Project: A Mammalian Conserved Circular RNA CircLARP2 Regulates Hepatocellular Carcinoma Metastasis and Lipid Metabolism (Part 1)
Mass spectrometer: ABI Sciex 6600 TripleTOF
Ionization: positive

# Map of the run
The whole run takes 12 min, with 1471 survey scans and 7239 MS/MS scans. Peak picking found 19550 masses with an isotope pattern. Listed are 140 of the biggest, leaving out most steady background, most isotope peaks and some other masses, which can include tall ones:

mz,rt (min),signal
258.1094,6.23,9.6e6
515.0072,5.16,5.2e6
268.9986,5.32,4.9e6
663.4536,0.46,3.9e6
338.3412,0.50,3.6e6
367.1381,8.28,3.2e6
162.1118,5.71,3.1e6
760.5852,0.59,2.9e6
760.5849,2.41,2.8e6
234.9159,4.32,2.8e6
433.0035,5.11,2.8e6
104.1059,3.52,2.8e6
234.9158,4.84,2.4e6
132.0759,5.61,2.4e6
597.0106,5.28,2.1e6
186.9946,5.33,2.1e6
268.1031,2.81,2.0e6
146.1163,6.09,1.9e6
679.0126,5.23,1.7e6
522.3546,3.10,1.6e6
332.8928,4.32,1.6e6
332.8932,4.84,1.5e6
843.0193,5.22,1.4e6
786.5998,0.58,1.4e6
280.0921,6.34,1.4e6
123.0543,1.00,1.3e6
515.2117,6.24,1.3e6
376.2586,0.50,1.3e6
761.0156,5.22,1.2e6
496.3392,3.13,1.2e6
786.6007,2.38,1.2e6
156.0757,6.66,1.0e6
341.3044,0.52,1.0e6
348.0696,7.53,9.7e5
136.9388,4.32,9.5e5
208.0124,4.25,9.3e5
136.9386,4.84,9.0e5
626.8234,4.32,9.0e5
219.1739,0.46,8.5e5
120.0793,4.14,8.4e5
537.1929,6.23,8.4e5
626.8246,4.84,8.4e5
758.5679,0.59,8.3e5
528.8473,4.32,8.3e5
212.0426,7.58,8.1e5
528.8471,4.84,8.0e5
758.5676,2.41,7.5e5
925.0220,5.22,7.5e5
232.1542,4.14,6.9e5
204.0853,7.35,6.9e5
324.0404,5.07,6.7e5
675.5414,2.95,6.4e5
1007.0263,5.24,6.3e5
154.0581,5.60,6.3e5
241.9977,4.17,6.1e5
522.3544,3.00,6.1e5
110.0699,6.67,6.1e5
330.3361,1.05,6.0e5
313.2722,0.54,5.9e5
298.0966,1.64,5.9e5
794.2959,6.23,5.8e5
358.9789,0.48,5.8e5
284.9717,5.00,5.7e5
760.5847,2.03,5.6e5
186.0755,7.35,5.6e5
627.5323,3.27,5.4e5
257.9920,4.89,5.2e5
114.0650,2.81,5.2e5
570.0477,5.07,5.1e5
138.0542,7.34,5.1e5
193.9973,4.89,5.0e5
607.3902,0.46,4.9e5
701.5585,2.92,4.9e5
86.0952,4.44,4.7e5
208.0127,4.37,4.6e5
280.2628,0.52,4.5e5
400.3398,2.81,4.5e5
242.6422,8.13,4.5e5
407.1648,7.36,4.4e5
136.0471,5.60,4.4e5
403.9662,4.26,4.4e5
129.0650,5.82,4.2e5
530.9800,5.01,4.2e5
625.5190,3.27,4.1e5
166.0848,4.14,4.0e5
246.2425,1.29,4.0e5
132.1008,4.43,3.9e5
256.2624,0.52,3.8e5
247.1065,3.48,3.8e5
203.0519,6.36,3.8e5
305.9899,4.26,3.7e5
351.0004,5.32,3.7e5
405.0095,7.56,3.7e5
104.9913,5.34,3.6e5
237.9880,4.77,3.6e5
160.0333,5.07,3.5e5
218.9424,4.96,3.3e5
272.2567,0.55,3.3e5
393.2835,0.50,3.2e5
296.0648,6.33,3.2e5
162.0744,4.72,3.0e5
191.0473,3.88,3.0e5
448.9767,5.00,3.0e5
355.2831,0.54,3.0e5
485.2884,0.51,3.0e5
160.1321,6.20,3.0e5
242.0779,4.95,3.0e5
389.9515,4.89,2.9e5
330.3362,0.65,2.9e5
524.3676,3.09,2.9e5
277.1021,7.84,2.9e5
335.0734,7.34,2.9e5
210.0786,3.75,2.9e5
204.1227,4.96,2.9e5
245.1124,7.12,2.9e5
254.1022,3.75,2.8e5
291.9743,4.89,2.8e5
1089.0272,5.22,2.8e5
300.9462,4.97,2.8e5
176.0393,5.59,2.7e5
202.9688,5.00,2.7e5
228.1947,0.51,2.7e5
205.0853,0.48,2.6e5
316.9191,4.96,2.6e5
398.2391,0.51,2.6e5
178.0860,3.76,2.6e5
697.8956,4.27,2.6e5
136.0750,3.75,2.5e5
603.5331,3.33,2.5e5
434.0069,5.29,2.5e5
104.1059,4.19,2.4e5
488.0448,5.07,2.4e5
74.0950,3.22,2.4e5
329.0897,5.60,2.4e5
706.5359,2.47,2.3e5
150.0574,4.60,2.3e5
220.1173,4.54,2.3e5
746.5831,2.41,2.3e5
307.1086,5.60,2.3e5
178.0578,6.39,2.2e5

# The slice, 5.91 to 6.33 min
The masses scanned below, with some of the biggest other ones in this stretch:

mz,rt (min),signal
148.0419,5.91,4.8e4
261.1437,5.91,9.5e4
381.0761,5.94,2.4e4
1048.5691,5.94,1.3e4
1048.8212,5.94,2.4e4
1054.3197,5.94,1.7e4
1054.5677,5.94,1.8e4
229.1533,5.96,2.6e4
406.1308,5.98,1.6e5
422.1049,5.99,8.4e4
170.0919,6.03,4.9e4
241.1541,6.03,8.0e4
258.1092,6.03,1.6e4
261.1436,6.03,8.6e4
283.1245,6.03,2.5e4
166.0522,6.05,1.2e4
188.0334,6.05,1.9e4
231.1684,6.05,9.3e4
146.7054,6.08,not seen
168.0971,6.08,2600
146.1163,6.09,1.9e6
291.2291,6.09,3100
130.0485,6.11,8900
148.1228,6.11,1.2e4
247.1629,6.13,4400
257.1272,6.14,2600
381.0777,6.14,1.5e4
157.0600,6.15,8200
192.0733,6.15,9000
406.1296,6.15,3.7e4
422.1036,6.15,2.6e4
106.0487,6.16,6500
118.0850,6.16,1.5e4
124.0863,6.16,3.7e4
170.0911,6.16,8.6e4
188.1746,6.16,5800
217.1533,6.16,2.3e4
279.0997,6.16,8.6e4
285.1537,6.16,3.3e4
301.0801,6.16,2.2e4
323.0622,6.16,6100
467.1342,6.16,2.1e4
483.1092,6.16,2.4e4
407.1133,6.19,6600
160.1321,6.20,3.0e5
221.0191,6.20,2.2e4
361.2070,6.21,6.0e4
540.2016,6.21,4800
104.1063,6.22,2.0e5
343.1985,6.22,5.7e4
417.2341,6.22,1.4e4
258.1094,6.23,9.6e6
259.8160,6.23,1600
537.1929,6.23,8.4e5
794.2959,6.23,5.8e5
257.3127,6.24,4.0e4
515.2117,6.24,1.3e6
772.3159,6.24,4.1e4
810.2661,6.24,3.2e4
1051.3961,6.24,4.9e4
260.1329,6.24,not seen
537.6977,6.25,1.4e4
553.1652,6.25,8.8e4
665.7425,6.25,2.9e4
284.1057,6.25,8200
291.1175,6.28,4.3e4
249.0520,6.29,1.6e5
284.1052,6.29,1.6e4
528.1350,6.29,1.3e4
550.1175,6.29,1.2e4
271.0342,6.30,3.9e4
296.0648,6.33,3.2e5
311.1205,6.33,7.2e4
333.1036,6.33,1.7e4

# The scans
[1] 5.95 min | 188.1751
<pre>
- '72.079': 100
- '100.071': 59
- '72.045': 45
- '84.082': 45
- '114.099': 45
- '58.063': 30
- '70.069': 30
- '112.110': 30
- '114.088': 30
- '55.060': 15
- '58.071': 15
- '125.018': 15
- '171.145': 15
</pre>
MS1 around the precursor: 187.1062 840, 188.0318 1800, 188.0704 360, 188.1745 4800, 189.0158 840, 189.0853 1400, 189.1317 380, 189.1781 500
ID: Ion formula probably C9H22N3O+. The call may need more than this one scan. Some main peaks are unassigned, so the spectrum may be mixed.

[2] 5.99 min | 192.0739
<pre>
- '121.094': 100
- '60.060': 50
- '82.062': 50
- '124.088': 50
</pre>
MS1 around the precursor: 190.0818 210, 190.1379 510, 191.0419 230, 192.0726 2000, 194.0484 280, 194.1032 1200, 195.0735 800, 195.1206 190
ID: Ion formula C7H11N3NaO2+; adduct and structure open. Another ion of the same compound would help confirm this. Some main peaks are unassigned, so the spectrum may be mixed.

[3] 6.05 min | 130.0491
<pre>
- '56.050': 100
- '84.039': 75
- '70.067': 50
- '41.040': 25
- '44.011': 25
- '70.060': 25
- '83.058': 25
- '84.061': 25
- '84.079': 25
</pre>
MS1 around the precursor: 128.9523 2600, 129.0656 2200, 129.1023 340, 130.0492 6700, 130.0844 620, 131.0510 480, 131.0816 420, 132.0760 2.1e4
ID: Tentatively Pyroglutamic acid, O=C1CCC(C(=O)O)N1 (C5H7NO3, [M+H]+). Some main peaks are unassigned, so the spectrum may be mixed.

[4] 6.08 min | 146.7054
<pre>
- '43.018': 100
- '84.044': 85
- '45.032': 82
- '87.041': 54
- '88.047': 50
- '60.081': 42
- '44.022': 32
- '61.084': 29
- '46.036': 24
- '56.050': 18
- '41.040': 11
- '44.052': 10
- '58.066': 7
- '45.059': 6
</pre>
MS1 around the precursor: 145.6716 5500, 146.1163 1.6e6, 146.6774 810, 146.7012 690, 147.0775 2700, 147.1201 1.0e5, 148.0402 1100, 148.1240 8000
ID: Formula: undetermined. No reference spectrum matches.

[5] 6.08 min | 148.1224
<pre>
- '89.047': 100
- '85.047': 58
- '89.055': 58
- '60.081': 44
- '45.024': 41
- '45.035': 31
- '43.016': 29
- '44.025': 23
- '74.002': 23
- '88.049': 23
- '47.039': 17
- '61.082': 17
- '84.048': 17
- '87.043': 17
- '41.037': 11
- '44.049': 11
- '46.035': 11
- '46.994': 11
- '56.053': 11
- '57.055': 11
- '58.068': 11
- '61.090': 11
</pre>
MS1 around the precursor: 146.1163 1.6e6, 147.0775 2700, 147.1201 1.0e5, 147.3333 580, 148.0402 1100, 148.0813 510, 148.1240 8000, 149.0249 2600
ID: Formula: undetermined. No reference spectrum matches. The spectrum may be mixed.

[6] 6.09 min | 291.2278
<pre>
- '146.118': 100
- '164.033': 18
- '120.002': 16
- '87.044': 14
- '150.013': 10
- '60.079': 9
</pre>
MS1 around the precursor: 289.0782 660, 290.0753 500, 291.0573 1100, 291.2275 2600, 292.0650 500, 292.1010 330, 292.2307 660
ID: Possibly a dimer of the ion at 146.118. By mass alone: 87.044 C4H7O2+. Tentative formulas, best first: C14H31N2O4+ 0.18. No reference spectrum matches.

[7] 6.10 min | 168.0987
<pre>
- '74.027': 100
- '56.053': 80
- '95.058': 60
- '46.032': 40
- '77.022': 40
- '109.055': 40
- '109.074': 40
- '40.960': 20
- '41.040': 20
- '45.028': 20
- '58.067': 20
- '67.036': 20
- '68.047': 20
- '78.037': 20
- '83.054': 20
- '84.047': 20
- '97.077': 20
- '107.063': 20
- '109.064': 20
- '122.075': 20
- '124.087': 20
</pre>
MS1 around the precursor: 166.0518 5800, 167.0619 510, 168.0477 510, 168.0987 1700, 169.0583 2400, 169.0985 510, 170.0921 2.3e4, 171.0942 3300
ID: Ion formula C7H15NNaO2+; adduct and structure open. Another ion of the same compound would help confirm this. Some main peaks are unassigned, so the spectrum may be mixed.

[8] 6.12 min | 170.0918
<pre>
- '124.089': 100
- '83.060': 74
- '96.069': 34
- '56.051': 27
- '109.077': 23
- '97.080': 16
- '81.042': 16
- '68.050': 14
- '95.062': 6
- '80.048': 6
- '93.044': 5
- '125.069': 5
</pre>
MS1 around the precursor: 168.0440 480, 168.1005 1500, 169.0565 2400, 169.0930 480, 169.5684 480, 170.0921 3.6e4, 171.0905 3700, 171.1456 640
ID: Ion formula probably C7H12N3O2+. The call may need more than this one scan.

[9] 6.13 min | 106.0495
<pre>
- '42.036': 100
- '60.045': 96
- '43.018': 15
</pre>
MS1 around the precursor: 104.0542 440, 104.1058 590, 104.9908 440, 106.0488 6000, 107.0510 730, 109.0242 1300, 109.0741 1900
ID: Likely SERINE, NC(CO)C(=O)O (C3H7NO3, [M+H]+). Class: Carboxylic acids and derivatives.
Possible structures for C3H7NO3 [M+H]+ (probability): 0.78 SERINE, NC(CO)C(=O)O; 0.22 not listed
Peaks: m/z 43.018 C2H3O+ loss of CH5NO2; m/z 60.045 C2H6NO+ loss of CH2O2

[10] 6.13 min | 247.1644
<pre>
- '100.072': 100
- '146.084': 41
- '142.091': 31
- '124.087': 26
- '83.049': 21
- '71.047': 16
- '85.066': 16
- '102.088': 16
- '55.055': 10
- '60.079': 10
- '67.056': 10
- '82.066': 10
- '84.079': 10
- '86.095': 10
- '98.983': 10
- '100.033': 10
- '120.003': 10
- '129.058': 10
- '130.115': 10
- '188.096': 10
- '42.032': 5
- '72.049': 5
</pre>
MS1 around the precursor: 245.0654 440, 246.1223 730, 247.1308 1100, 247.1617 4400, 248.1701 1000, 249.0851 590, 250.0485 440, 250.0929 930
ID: Ion formula probably C11H23N2O4+. This scan alone may not settle the call.

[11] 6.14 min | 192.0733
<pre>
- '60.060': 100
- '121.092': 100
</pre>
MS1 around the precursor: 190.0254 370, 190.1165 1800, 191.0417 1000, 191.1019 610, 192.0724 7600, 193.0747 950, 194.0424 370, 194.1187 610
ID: Ion formula C7H11N3NaO2+; adduct and structure open. Another ion of the same compound would help confirm this. Some main peaks are unassigned, so the spectrum may be mixed.

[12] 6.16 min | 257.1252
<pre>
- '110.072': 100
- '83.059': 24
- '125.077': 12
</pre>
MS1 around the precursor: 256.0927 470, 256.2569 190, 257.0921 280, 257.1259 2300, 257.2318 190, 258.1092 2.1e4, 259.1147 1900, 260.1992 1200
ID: Ion C10H17N4O4+, likely [M+H]+ of C10H16N4O4; structure open. Class: Carboxylic acids and derivatives. This scan alone may not settle the call.
Possible structures for C10H16N4O4 [M+H]+ (probability): 0.38 Histidylthreonine, CC(O)C(NC(=O)C(N)Cc1c[nH]cn1)C(=O)O; 0.06 Thr-His, CC(O)C(N)C(=O)NC(Cc1cnc[nH]1)C(=O)O; 0.56 not listed
Peaks: m/z 83.059 C4H7N2+; m/z 110.072 C5H8N3+

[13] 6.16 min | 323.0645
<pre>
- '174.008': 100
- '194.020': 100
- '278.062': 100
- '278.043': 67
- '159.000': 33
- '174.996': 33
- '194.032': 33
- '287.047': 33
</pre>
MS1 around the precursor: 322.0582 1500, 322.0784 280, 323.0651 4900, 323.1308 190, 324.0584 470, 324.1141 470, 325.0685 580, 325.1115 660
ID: The ion is best explained as C15H13F2N2O2S+.
Peaks: m/z 278.043 C14H10F2NOS+ loss of CH3NO; m/z 278.062 C14H13FNO2S+ loss of CFN; m/z 287.047 C15H9F2N2S+ loss of 2 H2O

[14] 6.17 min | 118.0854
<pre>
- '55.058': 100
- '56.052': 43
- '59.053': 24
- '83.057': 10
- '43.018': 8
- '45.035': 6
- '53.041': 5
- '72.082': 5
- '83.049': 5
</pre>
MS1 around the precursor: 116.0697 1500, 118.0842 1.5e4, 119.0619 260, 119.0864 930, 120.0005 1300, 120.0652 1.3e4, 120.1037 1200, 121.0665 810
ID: Ion formula C5H12NO2+; adduct and structure open. This scan alone may not settle the call. Some main peaks are unassigned, so the spectrum may be mixed.

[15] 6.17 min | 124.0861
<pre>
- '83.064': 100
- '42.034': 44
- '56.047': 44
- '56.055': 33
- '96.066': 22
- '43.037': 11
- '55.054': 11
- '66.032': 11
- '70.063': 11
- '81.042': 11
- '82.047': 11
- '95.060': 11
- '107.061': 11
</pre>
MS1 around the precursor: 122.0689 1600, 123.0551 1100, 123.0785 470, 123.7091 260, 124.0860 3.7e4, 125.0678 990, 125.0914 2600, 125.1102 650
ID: Ion formula C6H10N3+; adduct and structure open. Possibly formed in the source. Some main peaks are unassigned, so the spectrum may be mixed.

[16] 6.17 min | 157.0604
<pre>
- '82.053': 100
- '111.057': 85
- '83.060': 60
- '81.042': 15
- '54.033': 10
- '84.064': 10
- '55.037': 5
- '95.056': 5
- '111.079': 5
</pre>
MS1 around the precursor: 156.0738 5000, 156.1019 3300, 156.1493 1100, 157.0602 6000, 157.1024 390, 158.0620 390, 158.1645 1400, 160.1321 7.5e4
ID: Ion formula probably C6H9N2O3+. The call may need more than this one scan.
Possible structures for C6H8N2O3 [M+H]+ (probability): 0.50 O=C(O)C(O)Cc1c[nH]cn1; 0.50 not listed
Peaks: m/z 54.033 C3H4N+; m/z 83.060 C4H7N2+ loss of C2H2O3

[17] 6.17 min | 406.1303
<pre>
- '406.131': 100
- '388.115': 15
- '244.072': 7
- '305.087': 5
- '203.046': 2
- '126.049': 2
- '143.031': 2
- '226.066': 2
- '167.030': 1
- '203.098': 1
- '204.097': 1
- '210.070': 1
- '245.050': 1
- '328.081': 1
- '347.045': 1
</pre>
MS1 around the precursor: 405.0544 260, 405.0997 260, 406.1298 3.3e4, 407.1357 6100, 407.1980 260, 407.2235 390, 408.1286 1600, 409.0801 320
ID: [M+Na]+ of C14H25NO11; a weak lead is Gal.beta.1-4GlcNAc, CC(=O)NC1C(O)OC(CO)C(OC2OC(CO)C(O)C(O)C2O)C1O or something close to it. Class: Organooxygen compounds.
Peaks: m/z 143.031 C4H8NaO4+; m/z 167.030 C6H8NaO4+; m/z 226.066 C8H13NNaO5+; m/z 245.050 C6H13O10+; m/z 305.087 C12H17O9+; m/z 406.131 C14H25NNaO11+ precursor

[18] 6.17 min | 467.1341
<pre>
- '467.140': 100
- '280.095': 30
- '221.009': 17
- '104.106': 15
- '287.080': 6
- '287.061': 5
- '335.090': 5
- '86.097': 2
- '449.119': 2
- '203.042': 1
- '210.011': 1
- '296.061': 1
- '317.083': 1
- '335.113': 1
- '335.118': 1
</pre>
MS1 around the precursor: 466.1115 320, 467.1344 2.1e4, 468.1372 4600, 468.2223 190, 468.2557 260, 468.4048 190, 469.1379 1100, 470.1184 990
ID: Precursor loses C5H8O4 to 335.090. By mass alone: 104.106 C5H14NO+, 86.097 C5H12N+. Commonly read as 104.106 (choline), though other structures fit. Formula: undetermined. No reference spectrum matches.

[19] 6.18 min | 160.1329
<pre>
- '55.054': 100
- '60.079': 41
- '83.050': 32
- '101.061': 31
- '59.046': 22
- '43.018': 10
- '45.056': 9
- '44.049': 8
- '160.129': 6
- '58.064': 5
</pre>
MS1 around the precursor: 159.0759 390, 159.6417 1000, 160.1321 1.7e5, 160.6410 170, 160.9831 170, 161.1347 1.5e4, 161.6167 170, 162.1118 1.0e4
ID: [M]+ of 5-Aminovaleric acid betaine (C8H18NO2); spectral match. C[N+](C)(C)CCCCC(=O)O. Compound class: Fatty Acyls.
Peaks: m/z 43.018 C2H3O+; m/z 44.049 C2H6N+; m/z 55.054 C4H7+; m/z 58.064 C3H8N+ dimethyliminium; m/z 83.050 C5H7O+

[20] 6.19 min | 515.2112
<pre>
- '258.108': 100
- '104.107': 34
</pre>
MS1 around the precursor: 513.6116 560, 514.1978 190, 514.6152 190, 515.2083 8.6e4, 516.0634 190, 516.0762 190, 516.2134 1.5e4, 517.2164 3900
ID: Ion formula C16H41N2O12P2+; adduct and structure open. Class: Glycerophospholipids.
Peaks: m/z 104.107 C5H14NO+; m/z 258.108 C8H21NO6P+

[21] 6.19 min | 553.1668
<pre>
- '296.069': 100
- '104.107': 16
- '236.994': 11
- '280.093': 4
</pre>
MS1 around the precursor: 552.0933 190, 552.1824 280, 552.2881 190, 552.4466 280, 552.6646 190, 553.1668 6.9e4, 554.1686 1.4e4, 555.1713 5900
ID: Ion formula C16H40KN2O12P2+; adduct and structure open. Another ion of the same compound would help confirm this.
Peaks: m/z 104.107 C5H14NO+

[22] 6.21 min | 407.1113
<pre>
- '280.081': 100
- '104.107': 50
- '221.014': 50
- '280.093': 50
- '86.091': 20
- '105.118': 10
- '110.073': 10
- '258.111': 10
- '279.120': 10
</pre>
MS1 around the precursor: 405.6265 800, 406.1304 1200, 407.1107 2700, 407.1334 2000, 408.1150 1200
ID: By mass alone: 104.107 C5H14NO+. Commonly read as 104.107 (choline), though other structures fit. Formula: undetermined. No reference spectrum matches.

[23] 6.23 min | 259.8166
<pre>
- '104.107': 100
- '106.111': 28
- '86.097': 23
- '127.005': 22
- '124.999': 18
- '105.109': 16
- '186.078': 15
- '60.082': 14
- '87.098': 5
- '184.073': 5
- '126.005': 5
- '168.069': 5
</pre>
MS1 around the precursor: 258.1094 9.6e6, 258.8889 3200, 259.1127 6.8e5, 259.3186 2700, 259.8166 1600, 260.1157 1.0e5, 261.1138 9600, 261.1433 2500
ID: Formula: undetermined. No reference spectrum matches. The spectrum may be mixed.

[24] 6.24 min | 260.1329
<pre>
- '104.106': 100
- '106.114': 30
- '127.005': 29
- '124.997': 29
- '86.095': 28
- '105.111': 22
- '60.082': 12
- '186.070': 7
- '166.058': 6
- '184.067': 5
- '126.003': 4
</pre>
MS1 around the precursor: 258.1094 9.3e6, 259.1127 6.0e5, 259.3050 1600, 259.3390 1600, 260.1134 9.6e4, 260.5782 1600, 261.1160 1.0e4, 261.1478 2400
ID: By mass alone: 60.082 C3H10N+. Formula: undetermined. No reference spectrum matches.

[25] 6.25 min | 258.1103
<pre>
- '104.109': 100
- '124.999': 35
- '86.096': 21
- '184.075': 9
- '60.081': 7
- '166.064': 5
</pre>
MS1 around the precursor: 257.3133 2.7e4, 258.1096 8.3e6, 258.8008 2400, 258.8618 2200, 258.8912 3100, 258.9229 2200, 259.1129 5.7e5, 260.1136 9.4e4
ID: Putatively Glycero-3-phosphocholine (C8H20NO6P, [M+H]+): C[N+](C)(C)CCOP(=O)([O-])OCC(O)CO. Class: Lipids and lipid-like molecules > Glycerophospholipids.
Peaks: m/z 60.081 C3H10N+; m/z 86.096 C5H12N+; m/z 124.999 C2H6O4P+; m/z 166.064 C5H13NO3P+ loss of C3H8O3; m/z 184.075 C5H15NO4P+ loss of C3H6O2

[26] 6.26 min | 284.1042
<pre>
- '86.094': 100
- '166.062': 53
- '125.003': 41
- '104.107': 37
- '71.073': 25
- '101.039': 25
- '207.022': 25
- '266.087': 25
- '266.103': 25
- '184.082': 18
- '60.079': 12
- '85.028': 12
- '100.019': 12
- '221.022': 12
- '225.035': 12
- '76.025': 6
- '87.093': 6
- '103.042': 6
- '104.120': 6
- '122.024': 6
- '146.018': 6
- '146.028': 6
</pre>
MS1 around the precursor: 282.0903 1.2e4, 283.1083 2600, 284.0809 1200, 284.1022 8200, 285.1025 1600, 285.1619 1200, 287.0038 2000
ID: By mass alone: 104.107 C5H14NO+, 101.039 C8H5+, 87.093 C4H11N2+. Commonly read as 104.107 (choline), though other structures fit. Formula: undetermined. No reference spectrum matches.

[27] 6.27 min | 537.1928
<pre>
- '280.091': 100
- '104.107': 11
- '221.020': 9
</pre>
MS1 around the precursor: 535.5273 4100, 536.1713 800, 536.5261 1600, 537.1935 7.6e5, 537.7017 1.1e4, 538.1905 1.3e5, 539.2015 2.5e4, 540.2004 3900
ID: Elutes with scan 25, and the two masses fit one molecule, C8H20NO6P, as [M+H]+ there and [2M+Na]+ here. So this ion is probably C16H40N2NaO12P2+.
Peaks: m/z 104.107 C5H14NO+; m/z 280.091 C8H20NNaO6P+

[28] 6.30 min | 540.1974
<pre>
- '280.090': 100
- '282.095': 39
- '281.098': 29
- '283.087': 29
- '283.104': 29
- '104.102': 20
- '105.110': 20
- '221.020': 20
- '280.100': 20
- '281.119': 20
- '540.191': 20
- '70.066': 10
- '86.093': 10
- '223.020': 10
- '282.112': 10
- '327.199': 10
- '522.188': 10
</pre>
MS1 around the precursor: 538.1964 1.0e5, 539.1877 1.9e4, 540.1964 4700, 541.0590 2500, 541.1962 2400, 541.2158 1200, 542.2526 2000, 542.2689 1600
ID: By mass alone: 70.066 C4H8N+. Tentative formulas, best first: C25H35NO10P+ 0.28. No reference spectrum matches.

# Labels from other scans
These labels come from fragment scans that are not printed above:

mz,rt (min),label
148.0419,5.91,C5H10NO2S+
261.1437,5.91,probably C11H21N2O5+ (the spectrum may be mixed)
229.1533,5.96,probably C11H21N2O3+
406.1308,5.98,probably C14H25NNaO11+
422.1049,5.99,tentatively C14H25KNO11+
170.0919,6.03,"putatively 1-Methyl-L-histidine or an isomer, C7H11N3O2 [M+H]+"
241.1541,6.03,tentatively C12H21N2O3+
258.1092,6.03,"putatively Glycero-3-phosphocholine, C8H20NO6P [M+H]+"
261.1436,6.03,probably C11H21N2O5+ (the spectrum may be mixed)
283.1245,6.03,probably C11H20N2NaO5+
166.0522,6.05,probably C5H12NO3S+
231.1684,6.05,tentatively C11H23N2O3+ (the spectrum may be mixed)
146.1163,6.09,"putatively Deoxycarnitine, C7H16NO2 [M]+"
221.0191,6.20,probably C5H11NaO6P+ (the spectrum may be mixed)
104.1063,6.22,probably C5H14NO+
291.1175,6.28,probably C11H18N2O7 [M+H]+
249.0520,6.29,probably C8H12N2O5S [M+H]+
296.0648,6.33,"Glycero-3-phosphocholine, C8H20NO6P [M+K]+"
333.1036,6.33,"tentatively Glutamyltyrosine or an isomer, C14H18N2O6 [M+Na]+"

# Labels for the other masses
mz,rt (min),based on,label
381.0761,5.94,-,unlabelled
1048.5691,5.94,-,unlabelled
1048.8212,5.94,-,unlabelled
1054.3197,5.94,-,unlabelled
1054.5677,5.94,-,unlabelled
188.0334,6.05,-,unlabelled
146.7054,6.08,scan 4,unlabelled
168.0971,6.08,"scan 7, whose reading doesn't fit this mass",unlabelled
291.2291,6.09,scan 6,unlabelled
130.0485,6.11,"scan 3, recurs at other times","tentatively Pyroglutamic acid, C5H7NO3 [M+H]+ (the spectrum may be mixed) (perhaps background, or a peak's tail)"
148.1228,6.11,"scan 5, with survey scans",probably an isotope peak of 146.1163
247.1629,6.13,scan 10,tentatively C11H23N2O4+
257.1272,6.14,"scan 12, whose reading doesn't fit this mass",unlabelled
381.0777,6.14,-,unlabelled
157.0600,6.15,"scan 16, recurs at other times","tentatively C6H9N2O3+ (perhaps background, or a peak's tail)"
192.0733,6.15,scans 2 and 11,probably C7H11N3NaO2+ (the spectrum may be mixed)
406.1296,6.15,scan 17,"tentatively Gal.beta.1-4GlcNAc or an isomer, C14H25NO11 [M+Na]+"
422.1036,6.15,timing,probably [M+K]+ of the molecule that gives 406.1296 (tentatively Gal.beta.1-4GlcNAc or an isomer)
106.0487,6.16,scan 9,"likely SERINE, C3H7NO3 [M+H]+"
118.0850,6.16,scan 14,probably C5H12NO2+ (the spectrum may be mixed)
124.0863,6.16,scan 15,probably C6H10N3+ (the spectrum may be mixed)
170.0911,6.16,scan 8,tentatively C7H12N3O2+
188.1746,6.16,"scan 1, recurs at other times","tentatively C9H22N3O+ (the spectrum may be mixed) (perhaps background, or a peak's tail)"
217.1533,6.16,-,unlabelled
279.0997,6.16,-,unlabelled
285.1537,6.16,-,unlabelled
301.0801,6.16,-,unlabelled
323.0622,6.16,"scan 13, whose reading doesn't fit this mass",unlabelled
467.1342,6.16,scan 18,unlabelled
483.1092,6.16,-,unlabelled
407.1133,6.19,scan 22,unlabelled
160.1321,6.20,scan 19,"putatively 5-Aminovaleric acid betaine, C8H18NO2 [M]+"
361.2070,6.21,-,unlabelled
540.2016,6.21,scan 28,unlabelled
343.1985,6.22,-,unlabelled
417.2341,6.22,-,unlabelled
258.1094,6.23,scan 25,"putatively Glycero-3-phosphocholine, C8H20NO6P [M+H]+"
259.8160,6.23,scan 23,unlabelled
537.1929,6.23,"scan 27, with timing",probably [2M+Na]+ of the molecule that gives 258.1094 (putatively Glycero-3-phosphocholine)
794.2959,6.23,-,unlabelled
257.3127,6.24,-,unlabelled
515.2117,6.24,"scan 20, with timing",probably [2M+H]+ of the molecule that gives 258.1094 (putatively Glycero-3-phosphocholine)
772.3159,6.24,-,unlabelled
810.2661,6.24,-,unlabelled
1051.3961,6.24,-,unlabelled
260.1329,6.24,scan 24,unlabelled
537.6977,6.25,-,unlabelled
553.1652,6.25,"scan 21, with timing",probably [2M+K]+ of the molecule that gives 258.1094 (putatively Glycero-3-phosphocholine)
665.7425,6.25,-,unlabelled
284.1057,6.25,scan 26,unlabelled
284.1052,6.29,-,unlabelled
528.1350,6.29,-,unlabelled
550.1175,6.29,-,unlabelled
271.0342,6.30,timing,probably [M+Na]+ of the molecule that gives 249.0520 (C8H12N2O5S)
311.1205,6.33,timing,probably [M+H]+ of the molecule that gives 333.1036 (tentatively Glutamyltyrosine or an isomer)

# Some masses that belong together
- At 6.15 min, 2 masses probably come from one molecule, tentatively Gal.beta.1-4GlcNAc or an isomer (C14H25NO11): 406.1296 [M+Na]+ and 422.1036 [M+K]+.
- At 6.23 min, 4 masses probably come from one molecule, putatively Glycero-3-phosphocholine (C8H20NO6P): 258.1094 [M+H]+, 515.2117 [2M+H]+, 537.1929 [2M+Na]+ and 553.1652 [2M+K]+.
- At 6.29 min, 2 masses probably come from one molecule, C8H12N2O5S: 249.0520 [M+H]+ and 271.0342 [M+Na]+.
- At 6.33 min, 2 masses probably come from one molecule, tentatively Glutamyltyrosine or an isomer (C14H18N2O6): 333.1036 [M+Na]+ and 311.1205 [M+H]+.